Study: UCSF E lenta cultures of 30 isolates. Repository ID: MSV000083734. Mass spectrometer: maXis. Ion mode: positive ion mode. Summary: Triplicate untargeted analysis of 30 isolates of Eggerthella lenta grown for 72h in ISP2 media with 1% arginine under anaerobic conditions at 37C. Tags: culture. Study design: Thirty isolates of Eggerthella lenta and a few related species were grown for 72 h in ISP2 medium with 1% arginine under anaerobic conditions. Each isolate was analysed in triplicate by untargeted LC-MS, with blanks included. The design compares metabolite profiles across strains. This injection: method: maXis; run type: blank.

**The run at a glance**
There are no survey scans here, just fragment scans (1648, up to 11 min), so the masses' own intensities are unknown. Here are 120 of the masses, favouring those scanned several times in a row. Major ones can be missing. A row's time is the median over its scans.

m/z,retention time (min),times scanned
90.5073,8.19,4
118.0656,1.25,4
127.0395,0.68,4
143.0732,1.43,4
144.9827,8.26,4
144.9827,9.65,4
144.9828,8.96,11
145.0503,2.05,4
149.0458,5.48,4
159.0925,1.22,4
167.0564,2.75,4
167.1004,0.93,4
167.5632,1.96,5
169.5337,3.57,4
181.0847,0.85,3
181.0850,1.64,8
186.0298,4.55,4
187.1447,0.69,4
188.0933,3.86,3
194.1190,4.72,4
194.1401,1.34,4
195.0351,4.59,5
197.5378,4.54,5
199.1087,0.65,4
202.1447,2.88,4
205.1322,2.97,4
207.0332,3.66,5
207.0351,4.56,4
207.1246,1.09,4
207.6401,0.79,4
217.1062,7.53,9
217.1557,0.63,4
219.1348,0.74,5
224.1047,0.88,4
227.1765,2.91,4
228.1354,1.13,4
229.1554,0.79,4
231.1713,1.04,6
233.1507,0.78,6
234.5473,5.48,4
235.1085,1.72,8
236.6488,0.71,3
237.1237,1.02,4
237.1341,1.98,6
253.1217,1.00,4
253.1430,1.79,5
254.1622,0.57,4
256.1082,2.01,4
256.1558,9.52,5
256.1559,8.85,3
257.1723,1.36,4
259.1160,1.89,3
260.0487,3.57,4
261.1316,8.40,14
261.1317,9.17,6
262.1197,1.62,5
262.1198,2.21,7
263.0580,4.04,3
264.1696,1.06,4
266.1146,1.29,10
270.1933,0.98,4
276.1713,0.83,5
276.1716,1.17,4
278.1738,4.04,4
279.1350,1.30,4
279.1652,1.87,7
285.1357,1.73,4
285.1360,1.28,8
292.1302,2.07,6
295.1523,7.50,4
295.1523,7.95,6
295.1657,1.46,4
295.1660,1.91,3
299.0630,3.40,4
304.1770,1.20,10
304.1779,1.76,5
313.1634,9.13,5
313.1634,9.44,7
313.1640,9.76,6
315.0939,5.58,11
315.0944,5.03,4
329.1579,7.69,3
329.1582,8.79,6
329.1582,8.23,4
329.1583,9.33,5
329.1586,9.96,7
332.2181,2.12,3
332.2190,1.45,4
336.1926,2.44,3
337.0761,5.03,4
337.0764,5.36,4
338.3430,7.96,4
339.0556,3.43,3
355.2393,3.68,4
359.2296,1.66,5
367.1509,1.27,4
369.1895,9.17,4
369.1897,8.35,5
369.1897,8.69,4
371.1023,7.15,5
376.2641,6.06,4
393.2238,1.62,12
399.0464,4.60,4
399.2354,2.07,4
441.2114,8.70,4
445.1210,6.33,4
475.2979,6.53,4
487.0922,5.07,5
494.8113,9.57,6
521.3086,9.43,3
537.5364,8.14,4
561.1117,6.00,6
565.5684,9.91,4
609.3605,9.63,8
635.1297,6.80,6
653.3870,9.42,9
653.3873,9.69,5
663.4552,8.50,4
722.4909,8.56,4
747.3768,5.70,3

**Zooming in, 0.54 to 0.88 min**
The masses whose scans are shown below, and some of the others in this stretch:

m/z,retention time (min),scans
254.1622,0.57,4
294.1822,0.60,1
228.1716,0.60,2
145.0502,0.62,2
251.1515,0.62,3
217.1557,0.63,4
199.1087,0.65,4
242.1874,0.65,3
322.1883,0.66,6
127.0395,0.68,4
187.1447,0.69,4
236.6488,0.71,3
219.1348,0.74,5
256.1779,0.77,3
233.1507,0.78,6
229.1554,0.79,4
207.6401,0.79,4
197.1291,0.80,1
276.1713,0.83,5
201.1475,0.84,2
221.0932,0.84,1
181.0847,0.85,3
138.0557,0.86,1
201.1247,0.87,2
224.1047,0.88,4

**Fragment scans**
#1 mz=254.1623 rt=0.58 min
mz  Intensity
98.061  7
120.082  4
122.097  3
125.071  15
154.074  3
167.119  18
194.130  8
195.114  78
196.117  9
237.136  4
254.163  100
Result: Tentatively Verpacamide A, NC(N)=NCCCC1NC(=O)C2CCCN2C1=O or a related isomer (C11H19N5O2, [M+H]+).
Peaks:
- 254.163 C11H20N5O2+ precursor
- 237.136 C11H17N4O2+
- 195.114 C10H15N2O2+
- 194.130 C10H16N3O+
- 167.119 C9H15N2O+
- 125.071 C6H9N2O+
- 120.082 C8H10N+
- 98.061 C5H8NO+

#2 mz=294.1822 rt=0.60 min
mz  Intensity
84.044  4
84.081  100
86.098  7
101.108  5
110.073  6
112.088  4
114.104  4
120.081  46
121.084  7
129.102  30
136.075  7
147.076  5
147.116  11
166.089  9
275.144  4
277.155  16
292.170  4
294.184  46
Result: Tentatively Lysylphenylalanine, NCCCCC(N)C(=O)NC(Cc1ccccc1)C(=O)O or a related isomer (C15H23N3O3, [M+H]+).
Peaks:
- 294.184 C15H24N3O3+ precursor
- 277.155 C15H21N2O3+
- 147.076 C5H11N2O3+
- 136.075 C8H10NO+
- 129.102 C6H13N2O+
- 120.081 C8H10N+
- 112.088 C5H10N3+
- 101.108 C5H13N2+
- 84.081 C5H10N+
- 84.044 C4H6NO+

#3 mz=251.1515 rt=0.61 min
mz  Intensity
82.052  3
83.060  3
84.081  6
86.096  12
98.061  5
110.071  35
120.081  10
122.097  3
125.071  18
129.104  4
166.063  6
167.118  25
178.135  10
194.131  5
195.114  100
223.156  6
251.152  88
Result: C12H19N4O2+; most likely C12H18N4O2 as [M+H]+. No structure assigned. Class: Carboxylic acids and derivatives. This scan alone may not settle the call.
Peaks:
- 251.152 C12H19N4O2+ precursor
- 223.156 C11H19N4O+
- 195.114 C10H15N2O2+
- 178.135 C10H16N3+
- 167.118 C9H15N2O+
- 125.071 C6H9N2O+
- 120.081 C8H10N+
- 110.071 C5H8N3+
- 98.061 C5H8NO+
- 86.096 C5H12N+
- 84.081 C5H10N+
Chance of each structure for C12H18N4O2 [M+H]+:
- Cyclo(histidyl-leucyl), CC(C)CC1NC(=O)C(Cc2cnc[nH]2)NC1=O, p=0.30
- other, p=0.70

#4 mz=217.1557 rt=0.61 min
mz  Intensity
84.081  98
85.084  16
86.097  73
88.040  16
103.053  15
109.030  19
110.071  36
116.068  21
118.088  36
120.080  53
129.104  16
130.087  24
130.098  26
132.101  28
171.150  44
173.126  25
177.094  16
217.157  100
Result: Precursor loses CH2O2 to 171.150. Fragments with one fitting formula: 130.087 C6H12NO2+, 88.040 C3H6NO2+, 86.097 C5H12N+, 84.081 C5H10N+. Often a marker: 86.097 (leucine or isoleucine immonium), 84.081 (lysine or pipecolate immonium); isomers are possible.

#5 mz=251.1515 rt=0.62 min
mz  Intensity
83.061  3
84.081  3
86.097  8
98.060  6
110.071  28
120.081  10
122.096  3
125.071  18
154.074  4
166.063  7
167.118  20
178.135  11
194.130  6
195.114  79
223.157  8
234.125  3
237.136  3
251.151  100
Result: C12H19N4O2+; most likely C12H18N4O2 as [M+H]+. No structure assigned. Class: Carboxylic acids and derivatives.
Peaks:
- 251.151 C12H19N4O2+ precursor
- 237.136 C11H17N4O2+
- 223.157 C11H19N4O+
- 195.114 C10H15N2O2+
- 194.130 C10H16N3O+
- 178.135 C10H16N3+
- 167.118 C9H15N2O+
- 125.071 C6H9N2O+
- 120.081 C8H10N+
- 110.071 C5H8N3+
- 98.060 C5H8NO+
- 86.097 C5H12N+
Chance of each structure for C12H18N4O2 [M+H]+:
- Cyclo(histidyl-leucyl), CC(C)CC1NC(=O)C(Cc2cnc[nH]2)NC1=O, p=0.37
- other, p=0.63

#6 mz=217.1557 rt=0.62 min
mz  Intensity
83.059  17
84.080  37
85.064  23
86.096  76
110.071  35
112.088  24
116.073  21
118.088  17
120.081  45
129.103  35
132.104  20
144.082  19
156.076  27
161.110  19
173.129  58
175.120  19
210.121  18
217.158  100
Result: Fragments with one fitting formula: 129.103 C6H13N2O+, 86.096 C5H12N+, 84.080 C5H10N+. Often a marker: 86.096 (leucine or isoleucine immonium), 84.080 (lysine or pipecolate immonium); isomers are possible. Tentative formulas, best first: C10H21N2O3+, score 0.16.

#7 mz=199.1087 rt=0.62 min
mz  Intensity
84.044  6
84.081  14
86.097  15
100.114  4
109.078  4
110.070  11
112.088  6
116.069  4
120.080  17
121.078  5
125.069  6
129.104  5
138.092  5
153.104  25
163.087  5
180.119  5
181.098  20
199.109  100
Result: Best ion formula, uncertain: C9H15N2O3+.
Peaks:
- 199.109 C9H15N2O3+ precursor
- 181.098 C9H13N2O2+
- 163.087 C9H11N2O+
- 138.092 C8H12NO+
- 120.080 C8H10N+
- 86.097 C5H12N+
- 84.081 C5H10N+
- 84.044 C4H6NO+

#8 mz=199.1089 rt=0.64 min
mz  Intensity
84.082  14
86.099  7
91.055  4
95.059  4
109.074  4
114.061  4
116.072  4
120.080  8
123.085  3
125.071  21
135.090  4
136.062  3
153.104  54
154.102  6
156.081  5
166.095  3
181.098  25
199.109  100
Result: Ion formula C9H15N2O3+; adduct and structure open. This scan alone may not settle the call.

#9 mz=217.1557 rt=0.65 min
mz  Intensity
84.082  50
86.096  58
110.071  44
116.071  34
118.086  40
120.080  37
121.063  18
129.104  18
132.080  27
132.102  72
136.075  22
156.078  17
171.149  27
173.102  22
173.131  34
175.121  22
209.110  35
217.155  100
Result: Best ion formula, uncertain: C10H21N2O3+.

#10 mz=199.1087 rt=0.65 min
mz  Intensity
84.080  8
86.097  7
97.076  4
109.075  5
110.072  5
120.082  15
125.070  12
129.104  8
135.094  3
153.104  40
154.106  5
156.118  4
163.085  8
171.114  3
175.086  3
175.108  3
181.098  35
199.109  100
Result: Ion formula C9H15N2O3+; adduct and structure open. This scan alone may not settle the call.

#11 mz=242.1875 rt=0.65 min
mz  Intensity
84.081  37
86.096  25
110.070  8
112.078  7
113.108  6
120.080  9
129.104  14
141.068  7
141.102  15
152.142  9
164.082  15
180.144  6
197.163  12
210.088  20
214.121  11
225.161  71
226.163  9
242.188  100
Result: Best ion formula, uncertain: C12H24N3O2+. This scan alone may not settle the call.
Peaks:
- 242.188 C12H24N3O2+ precursor
- 225.161 C12H21N2O2+
- 141.102 C7H13N2O+
- 120.080 C8H10N+
- 113.108 C6H13N2+
- 86.096 C5H12N+
- 84.081 C5H10N+

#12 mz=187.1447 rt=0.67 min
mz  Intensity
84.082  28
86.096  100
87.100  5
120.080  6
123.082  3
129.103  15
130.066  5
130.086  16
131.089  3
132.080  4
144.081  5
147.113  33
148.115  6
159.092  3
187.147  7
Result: C9H19N2O2+; most likely C9H18N2O2 as [M+H]+. No structure assigned.
Peaks:
- 147.113 C6H15N2O2+
- 130.086 C6H12NO2+
- 129.103 C6H13N2O+
- 86.096 C5H12N+
- 84.082 C5H10N+

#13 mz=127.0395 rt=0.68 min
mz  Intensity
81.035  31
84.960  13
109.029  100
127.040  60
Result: Ion formula C6H7O3+; adduct and structure open. This scan alone may not settle the call.
Peaks:
- 127.040 C6H7O3+ precursor
- 109.029 C6H5O2+

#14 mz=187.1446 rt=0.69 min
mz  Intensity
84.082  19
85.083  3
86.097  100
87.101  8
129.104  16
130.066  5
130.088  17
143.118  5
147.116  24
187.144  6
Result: C9H19N2O2+; most likely C9H18N2O2 as [M+H]+. No structure assigned. This scan alone may not settle the call.
Peaks:
- 187.144 C9H19N2O2+ precursor
- 143.118 C7H15N2O+
- 86.097 C5H12N+
- 84.082 C5H10N+

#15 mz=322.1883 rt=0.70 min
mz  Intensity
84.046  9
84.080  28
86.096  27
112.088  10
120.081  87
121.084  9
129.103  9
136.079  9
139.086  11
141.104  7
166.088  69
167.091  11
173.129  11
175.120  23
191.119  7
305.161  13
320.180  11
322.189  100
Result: [M+H]+ of C15H23N5O3; probably N=C(N)NCCCC(NC(=O)C(N)Cc1ccccc1)C(=O)O or a near isomer. Class: Carboxylic acids and derivatives.
Peaks:
- 322.189 C15H24N5O3+ precursor
- 305.161 C15H21N4O3+
- 191.119 C11H15N2O+
- 175.120 C6H15N4O2+
- 173.129 C8H17N2O2+
- 139.086 C5H9N5+•
- 129.103 C6H13N2O+
- 120.081 C8H10N+
- 112.088 C5H10N3+
- 86.096 C5H12N+
- 84.080 C5H10N+
Chance of each structure for C15H23N5O3 [M+H]+:
- N=C(N)NCCCC(NC(=O)C(N)Cc1ccccc1)C(=O)O, p=0.43
- other, p=0.57

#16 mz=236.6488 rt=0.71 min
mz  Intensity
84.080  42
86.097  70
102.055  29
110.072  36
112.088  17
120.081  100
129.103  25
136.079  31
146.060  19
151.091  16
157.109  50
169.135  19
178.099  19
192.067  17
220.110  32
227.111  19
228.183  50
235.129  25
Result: No annotation.

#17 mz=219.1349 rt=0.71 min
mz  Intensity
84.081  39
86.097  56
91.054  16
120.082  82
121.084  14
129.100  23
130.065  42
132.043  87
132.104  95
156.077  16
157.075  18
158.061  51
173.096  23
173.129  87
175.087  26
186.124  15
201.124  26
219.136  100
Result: Precursor loses H2O to 201.124, CH2O2 to 173.129. Fragments with one fitting formula: 86.097 C5H12N+, 84.081 C5H10N+. Often a marker: 86.097 (leucine or isoleucine immonium), 84.081 (lysine or pipecolate immonium); isomers are possible.

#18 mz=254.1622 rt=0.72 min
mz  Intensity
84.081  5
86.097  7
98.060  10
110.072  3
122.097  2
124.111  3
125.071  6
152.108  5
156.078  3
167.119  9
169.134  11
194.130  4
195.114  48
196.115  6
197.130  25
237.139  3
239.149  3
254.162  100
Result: Tentatively Verpacamide A, NC(N)=NCCCC1NC(=O)C2CCCN2C1=O or a related isomer (C11H19N5O2, [M+H]+).
Peaks:
- 254.162 C11H20N5O2+ precursor
- 197.130 C10H17N2O2+
- 195.114 C10H15N2O2+
- 194.130 C10H16N3O+
- 169.134 C9H17N2O+
- 167.119 C9H15N2O+
- 156.078 C6H10N3O2+
- 152.108 C9H14NO+
- 125.071 C6H9N2O+
- 122.097 C8H12N+
- 110.072 C5H8N3+
- 98.060 C5H8NO+
- 86.097 C5H12N+
- 84.081 C5H10N+

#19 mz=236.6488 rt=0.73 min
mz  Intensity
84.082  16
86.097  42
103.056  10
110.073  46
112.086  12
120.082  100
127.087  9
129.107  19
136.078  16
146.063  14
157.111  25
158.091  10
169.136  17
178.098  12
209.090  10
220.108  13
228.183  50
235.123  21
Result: No confident match or formula.

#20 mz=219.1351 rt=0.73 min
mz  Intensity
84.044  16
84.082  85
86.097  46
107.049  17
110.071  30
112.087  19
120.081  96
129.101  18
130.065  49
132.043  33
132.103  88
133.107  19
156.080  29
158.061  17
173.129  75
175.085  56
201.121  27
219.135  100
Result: Tentatively Serylleucine, CC(C)CC(NC(=O)C(N)CO)C(=O)O or a related isomer (C9H18N2O4, [M+H]+). Class: Carboxylic acids and derivatives.
Peaks:
- 219.135 C9H19N2O4+ precursor
- 173.129 C8H17N2O2+
- 130.065 C9H8N+
- 120.081 C8H10N+
- 107.049 C7H7O+
- 86.097 C5H12N+
- 84.082 C5H10N+
- 84.044 C4H6NO+

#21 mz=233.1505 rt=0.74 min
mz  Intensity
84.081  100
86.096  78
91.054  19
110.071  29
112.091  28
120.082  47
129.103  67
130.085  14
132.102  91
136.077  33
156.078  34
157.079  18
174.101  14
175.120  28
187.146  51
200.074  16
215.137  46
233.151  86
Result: C10H21N2O4+; most likely C10H20N2O4 as [M+H]+. No structure assigned. Class: Carboxylic acids and derivatives.
Peaks:
- 233.151 C10H21N2O4+ precursor
- 132.102 C6H14NO2+
- 129.103 C6H13N2O+
- 120.082 C8H10N+
- 91.054 C7H7+
- 86.096 C5H12N+
- 84.081 C5H10N+

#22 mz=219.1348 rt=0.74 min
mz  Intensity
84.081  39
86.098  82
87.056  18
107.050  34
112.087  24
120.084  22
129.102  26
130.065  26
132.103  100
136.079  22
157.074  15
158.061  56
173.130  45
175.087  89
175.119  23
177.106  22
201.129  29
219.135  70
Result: Ion formula C9H19N2O4+; adduct and structure open. This scan alone may not settle the call.

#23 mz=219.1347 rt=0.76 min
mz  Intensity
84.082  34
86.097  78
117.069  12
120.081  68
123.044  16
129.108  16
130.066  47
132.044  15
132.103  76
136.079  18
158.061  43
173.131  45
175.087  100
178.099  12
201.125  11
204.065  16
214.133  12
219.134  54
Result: Ion formula C9H19N2O4+; adduct and structure open. This scan alone may not settle the call.

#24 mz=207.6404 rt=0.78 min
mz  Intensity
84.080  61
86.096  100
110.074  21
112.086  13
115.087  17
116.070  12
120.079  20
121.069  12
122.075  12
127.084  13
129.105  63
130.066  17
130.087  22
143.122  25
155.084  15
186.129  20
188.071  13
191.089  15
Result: Unassigned.

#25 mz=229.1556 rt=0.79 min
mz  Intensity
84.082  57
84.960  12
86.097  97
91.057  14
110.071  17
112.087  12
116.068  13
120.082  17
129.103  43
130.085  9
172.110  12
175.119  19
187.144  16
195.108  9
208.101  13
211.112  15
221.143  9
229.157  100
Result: Precursor loses C2H2O to 187.144. Fragments with one fitting formula: 129.103 C6H13N2O+, 86.097 C5H12N+, 84.082 C5H10N+. Often a marker: 86.097 (leucine or isoleucine immonium), 84.082 (lysine or pipecolate immonium); isomers are possible. Tentative formulas, best first: C11H21N2O3+, score 0.31.

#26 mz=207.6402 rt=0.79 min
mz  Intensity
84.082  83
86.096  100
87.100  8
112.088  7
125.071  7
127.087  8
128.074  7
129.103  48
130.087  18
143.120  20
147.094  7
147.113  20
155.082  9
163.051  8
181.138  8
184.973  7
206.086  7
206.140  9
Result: No confident match or formula.

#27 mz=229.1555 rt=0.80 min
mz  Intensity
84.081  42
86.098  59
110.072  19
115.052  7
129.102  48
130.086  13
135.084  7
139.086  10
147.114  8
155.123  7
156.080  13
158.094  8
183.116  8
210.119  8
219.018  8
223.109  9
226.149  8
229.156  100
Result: Ion formula C11H21N2O3+; adduct and structure open. This scan alone may not settle the call.

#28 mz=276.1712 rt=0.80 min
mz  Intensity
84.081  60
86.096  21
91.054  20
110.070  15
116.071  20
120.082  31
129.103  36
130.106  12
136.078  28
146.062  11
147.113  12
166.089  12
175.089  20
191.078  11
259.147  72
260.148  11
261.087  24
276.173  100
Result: Fragments with one fitting formula: 120.082 C8H10N+, 116.071 C5H10NO2+, 91.054 C7H7+, 86.096 C5H12N+, 84.081 C5H10N+. Often a marker: 120.082 (phenylalanine immonium), 91.054 (benzyl or tropylium), 86.096 (leucine or isoleucine immonium); isomers are possible.

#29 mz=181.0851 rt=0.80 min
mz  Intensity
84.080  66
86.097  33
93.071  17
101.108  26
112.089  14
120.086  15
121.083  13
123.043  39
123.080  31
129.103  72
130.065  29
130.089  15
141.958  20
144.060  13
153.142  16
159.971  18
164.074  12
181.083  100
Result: Fragments with one fitting formula: 130.065 C9H8N+, 101.108 C5H13N2+, 93.071 C7H9+. Often a marker: 130.065 (indole methylene); isomers are possible.

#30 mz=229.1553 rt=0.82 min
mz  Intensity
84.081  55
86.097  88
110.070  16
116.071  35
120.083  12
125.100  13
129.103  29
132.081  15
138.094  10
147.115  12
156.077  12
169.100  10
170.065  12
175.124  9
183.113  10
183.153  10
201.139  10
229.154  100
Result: C11H21N2O3+; most likely C11H20N2O3 as [M+H]+. No structure assigned. Class: Carboxylic acids and derivatives.
Peaks:
- 229.154 C11H21N2O3+ precursor
- 183.113 C9H15N2O2+
- 132.081 C9H10N+
- 129.103 C6H13N2O+
- 116.071 C5H10NO2+
- 86.097 C5H12N+
- 84.081 C5H10N+

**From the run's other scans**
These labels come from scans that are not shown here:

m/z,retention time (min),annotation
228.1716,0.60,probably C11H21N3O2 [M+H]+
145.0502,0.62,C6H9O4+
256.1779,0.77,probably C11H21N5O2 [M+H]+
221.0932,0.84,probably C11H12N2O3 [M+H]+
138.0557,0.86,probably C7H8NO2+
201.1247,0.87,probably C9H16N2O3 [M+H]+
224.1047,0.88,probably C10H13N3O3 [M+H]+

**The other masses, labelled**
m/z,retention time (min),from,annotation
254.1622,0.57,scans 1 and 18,"tentatively Verpacamide A or an isomer, C11H19N5O2 [M+H]+"
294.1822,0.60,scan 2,"tentatively Lysylphenylalanine or an isomer, C15H23N3O3 [M+H]+"
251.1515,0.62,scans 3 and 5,probably C12H18N4O2 [M+H]+
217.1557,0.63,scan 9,tentatively C10H21N2O3+
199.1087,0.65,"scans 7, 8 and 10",tentatively C9H15N2O3+
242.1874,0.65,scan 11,tentatively C12H24N3O2+
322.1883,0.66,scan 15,"likely N=C(N)NCCCC(NC(=O)C(N)Cc1ccccc1)C(=O)O or an isomer, C15H23N5O3 [M+H]+"
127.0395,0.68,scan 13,probably C6H7O3+
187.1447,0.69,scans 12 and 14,probably C9H18N2O2 [M+H]+
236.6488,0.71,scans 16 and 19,unknown
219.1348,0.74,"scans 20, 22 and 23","tentatively Serylleucine or an isomer, C9H18N2O4 [M+H]+"
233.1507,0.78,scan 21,probably C10H20N2O4 [M+H]+
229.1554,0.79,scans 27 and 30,probably C11H20N2O3 [M+H]+
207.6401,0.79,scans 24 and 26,unknown
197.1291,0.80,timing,probably [M+H-2H2O]+ of the molecule that gives 233.1507 (C10H20N2O4)
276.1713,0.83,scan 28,unknown
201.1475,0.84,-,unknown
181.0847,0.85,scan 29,unknown

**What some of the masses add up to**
- At 0.78 min, 2 masses probably come from one molecule, C10H20N2O4: 233.1507 [M+H]+ and 197.1291 [M+H-2H2O]+.